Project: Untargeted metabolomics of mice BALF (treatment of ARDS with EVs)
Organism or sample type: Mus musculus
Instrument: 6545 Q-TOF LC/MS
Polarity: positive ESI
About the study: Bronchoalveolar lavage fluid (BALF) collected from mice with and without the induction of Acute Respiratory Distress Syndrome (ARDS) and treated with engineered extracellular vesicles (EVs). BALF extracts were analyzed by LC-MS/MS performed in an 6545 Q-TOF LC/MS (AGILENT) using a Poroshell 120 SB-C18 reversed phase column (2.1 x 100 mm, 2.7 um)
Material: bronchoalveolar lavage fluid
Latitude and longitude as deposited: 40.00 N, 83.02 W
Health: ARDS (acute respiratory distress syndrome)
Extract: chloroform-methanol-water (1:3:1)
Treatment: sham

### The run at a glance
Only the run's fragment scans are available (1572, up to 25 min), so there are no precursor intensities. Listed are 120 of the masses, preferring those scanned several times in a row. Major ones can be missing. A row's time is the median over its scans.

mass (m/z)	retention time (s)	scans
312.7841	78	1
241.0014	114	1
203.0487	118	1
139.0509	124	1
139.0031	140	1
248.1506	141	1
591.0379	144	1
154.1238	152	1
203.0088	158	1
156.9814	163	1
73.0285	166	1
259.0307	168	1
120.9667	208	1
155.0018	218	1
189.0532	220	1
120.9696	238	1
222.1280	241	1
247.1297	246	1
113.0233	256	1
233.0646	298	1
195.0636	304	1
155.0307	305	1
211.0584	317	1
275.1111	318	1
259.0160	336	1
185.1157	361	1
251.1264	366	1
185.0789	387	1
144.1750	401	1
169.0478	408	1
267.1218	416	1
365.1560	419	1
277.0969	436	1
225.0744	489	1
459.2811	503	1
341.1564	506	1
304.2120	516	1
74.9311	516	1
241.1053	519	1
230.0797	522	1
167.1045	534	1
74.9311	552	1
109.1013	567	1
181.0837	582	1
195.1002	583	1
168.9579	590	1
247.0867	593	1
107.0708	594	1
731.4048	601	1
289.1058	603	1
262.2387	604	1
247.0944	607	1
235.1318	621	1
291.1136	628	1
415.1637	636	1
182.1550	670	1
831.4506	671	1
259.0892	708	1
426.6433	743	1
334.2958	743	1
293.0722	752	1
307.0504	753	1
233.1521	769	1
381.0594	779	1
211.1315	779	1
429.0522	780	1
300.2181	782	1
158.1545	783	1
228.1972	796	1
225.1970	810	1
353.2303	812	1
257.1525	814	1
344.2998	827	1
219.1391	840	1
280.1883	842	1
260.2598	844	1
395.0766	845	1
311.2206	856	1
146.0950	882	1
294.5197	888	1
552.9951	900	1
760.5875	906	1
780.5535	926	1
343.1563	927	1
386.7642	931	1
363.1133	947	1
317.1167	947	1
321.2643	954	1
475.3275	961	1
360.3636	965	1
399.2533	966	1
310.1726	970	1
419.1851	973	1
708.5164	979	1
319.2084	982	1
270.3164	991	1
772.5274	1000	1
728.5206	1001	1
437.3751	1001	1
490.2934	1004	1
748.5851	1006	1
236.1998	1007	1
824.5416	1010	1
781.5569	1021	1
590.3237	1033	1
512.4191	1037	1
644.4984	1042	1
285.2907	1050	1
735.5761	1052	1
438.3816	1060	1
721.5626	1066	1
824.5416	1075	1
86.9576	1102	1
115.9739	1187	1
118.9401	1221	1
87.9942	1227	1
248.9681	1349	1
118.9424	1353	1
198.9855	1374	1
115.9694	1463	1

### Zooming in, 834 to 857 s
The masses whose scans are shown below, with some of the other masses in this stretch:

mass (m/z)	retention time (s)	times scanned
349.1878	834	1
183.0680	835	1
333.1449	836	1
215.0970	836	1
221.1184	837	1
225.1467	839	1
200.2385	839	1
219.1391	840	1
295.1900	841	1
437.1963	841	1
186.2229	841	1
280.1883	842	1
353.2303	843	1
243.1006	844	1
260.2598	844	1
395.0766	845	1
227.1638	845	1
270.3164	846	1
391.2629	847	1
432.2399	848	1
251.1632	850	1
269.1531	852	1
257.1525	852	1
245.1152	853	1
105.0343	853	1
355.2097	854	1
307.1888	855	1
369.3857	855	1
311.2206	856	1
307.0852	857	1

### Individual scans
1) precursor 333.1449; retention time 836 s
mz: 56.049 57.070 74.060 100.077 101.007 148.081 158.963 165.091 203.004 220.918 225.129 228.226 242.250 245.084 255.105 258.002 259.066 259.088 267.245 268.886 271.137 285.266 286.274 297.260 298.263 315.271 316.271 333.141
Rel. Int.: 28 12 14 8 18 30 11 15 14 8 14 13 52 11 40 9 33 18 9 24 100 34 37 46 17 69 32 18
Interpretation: Formula: undetermined. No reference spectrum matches.

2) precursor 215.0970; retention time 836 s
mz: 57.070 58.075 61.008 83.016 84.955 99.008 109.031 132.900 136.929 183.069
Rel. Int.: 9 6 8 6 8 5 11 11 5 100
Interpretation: Precursor loses CH4O to 183.069. Formula: undetermined. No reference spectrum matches.

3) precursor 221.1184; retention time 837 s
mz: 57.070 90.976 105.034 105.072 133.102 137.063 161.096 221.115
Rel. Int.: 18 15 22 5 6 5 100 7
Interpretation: C13H17O3+; most likely C13H16O3 as [M+H]+. No structure assigned. A better scan would help confirm this. (p = 0.77).
Peaks:
221.115 precursor
161.096 C11H13O+ (C2H4O2 lost)
133.102 C10H13+ (C3H4O3 lost)
105.034 C7H5O+
57.070 C4H9+

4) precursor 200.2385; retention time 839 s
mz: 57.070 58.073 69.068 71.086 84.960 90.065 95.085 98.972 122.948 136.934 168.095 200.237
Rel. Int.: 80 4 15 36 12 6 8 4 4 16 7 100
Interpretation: Composition C13H30N+; not identified further. (p = 1.00). Class: Organonitrogen compounds.
Peaks:
200.237 precursor
71.086 C5H11+
57.070 C4H9+

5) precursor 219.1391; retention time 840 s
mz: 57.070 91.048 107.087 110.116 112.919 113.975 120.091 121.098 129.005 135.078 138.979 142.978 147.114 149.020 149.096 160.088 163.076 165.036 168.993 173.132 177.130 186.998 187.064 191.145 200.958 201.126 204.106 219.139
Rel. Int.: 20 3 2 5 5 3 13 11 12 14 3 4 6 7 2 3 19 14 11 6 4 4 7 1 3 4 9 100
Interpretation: Composition C14H19O2+; not identified further.

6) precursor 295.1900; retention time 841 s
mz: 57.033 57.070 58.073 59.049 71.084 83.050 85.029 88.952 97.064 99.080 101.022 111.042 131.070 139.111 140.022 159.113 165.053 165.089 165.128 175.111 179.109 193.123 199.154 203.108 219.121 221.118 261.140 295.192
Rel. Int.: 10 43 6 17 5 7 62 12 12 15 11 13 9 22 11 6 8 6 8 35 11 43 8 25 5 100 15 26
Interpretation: C17H27O4+; most likely C17H26O4 as [M+H]+. No structure assigned. (p = 0.82).
Peaks:
295.192 precursor
221.118 C13H17O3+ (C4H10O lost)
193.123 C12H17O2+
165.128 C11H17O+
139.111 C9H15O+
131.070 C6H11O3+
99.080 C6H11O+
97.064 C6H9O+
85.029 C4H5O2+
83.050 C5H7O+
59.049 C3H7O+
57.070 C4H9+
57.033 C3H5O+

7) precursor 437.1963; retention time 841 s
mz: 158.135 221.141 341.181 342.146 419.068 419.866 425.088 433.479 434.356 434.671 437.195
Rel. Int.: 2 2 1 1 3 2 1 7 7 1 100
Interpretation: Ion formula probably C24H30NaO6+. This ion alone may not settle the call.

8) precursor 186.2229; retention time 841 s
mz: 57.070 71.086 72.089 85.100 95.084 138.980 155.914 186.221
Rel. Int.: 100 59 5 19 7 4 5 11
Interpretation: Composition C12H28N+; not identified further. (p = 1.00). Class: Organonitrogen compounds.
Peaks:
186.221 precursor
71.086 C5H11+
57.070 C4H9+

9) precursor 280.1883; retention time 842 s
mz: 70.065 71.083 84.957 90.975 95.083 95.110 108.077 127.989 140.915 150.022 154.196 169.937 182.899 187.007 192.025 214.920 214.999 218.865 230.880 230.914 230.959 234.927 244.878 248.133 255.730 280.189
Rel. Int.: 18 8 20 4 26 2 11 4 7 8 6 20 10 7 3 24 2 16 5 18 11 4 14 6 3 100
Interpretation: Ion formula probably C14H27NNaO3+. This ion alone may not settle the call.

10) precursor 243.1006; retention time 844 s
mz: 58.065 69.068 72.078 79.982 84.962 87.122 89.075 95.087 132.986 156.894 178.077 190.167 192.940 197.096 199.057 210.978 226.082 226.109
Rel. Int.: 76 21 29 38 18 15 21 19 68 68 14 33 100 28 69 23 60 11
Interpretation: Ion formula probably C13H16NaO3+. This ion alone may not settle the call. Some main peaks are unassigned, so the spectrum may be mixed.

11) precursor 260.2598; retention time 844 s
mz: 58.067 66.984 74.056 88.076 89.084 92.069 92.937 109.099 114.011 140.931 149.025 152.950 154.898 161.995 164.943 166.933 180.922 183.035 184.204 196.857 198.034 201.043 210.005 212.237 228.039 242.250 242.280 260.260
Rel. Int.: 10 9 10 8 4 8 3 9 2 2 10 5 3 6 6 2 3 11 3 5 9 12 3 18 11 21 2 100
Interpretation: Composition C15H34NO2+; not identified further.

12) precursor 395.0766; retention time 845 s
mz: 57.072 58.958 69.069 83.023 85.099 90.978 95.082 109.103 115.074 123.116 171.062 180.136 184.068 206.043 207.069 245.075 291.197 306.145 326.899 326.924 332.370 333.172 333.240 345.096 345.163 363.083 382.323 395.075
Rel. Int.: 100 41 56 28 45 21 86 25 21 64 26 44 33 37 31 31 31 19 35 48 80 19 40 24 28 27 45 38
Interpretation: Ion formula probably C19H16NaO8+. A better scan would help confirm this. Some main peaks are unassigned, so the spectrum may be mixed.

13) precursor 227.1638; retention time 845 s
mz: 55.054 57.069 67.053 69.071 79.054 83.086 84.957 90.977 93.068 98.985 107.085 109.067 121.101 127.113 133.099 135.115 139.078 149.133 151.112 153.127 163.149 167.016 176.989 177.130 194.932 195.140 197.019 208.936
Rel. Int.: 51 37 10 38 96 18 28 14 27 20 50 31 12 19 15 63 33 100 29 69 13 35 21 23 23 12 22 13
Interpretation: [M+H]+ of C13H22O3; a weak lead is Methyl dihydrojasmonate, CCCCCC1C(=O)CCC1CC(=O)OC or something close to it.

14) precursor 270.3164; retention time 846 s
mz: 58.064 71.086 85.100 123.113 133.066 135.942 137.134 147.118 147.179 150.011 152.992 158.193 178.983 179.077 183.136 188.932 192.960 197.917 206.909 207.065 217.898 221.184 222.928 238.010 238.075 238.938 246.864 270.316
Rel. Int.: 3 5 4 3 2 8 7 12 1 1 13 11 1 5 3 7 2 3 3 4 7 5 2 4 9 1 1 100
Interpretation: Ion formula probably C18H40N+.

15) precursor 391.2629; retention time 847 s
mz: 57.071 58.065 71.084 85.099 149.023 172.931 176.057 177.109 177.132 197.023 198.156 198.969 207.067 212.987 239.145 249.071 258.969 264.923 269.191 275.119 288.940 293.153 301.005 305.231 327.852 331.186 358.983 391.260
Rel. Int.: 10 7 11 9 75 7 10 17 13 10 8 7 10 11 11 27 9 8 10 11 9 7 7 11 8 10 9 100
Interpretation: Ion formula probably C25H36NaO2+. This ion alone may not settle the call.

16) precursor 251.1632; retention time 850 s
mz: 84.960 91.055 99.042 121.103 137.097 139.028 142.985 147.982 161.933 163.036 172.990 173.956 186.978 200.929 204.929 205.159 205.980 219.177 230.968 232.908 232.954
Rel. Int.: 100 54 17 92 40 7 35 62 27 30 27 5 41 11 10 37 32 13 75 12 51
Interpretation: Ion formula probably C13H24NaO3+. This ion alone may not settle the call. Some main peaks are unassigned, so the spectrum may be mixed.

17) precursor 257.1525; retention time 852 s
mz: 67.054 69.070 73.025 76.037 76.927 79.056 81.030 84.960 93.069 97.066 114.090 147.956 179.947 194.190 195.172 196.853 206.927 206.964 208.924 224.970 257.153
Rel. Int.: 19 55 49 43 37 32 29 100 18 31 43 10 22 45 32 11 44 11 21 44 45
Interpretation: Formula: undetermined. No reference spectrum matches.

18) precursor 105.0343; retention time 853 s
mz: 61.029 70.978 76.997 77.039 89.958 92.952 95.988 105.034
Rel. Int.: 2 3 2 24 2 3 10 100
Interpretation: Ion formula probably C7H5O+. (p = 0.74).
Chance of each structure for C7H4O [M+H]+:
bicyclo[3.1.0]hexa-1,3,5-triene-2-carbaldehyde, O=Cc1ccc2cc1-2 (0.12)
bicyclo[4.1.0]hepta-1,3,5-trien-7-one, O=c1c2ccccc12 (0.03)
other (0.85)
Peaks:
105.034 precursor
77.039 C6H5+ (CO lost)

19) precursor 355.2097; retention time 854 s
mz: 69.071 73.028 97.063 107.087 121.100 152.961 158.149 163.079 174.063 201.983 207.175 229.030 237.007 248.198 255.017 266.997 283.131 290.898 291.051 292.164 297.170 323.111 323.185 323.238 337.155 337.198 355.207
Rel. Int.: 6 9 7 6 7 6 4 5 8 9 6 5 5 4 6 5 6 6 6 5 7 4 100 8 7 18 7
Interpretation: Ion formula probably C17H32NaO6+. A better scan would help confirm this. (p = 0.70).
Peaks:
355.207 precursor
337.198 C17H30NaO5+ (H2O lost)
323.185 C16H28NaO5+ (CH4O lost)
207.175 C14H23O+
97.063 C4H10NaO+
73.028 C3H5O2+
69.071 C5H9+

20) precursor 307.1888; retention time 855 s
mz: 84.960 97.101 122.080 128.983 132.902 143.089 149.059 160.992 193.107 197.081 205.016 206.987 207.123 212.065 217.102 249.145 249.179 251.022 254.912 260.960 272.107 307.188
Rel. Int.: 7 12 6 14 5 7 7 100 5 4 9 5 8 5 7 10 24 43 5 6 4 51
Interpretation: Ion formula probably C16H28NaO4+. This ion alone may not settle the call. Some main peaks are unassigned, so the spectrum may be mixed.

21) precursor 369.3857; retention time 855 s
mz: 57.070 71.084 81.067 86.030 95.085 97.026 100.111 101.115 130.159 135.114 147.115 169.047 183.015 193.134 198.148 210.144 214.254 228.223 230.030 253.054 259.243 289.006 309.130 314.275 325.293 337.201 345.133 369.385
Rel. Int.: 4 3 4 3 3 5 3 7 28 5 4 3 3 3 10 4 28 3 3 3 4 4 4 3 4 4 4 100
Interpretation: Ion formula probably C23H49N2O+.

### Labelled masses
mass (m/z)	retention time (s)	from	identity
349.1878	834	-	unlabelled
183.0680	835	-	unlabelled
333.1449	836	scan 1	unlabelled
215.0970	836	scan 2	unlabelled
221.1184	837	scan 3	probably C13H16O3 [M+H]+
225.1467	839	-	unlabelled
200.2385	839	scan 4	C13H30N+
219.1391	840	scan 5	probably C14H19O2+
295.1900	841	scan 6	probably C17H26O4 [M+H]+
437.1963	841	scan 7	tentatively C24H30NaO6+
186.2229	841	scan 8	C12H28N+
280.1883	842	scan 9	tentatively C14H27NNaO3+
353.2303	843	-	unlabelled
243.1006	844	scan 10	tentatively C13H16NaO3+ (the spectrum may be mixed)
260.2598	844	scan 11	probably C15H34NO2+
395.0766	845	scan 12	tentatively C19H16NaO8+ (the spectrum may be mixed)
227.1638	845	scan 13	tentatively Methyl dihydrojasmonate or an isomer, C13H22O3 [M+H]+
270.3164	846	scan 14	tentatively C18H40N+
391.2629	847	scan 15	tentatively C25H36NaO2+
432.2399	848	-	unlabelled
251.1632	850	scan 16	tentatively C13H24NaO3+ (the spectrum may be mixed)
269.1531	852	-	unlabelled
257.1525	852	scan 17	unlabelled
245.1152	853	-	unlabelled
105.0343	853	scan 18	tentatively C7H5O+
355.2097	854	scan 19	tentatively C17H32NaO6+
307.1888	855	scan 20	tentatively C16H28NaO4+ (the spectrum may be mixed)
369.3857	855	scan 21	tentatively C23H49N2O+
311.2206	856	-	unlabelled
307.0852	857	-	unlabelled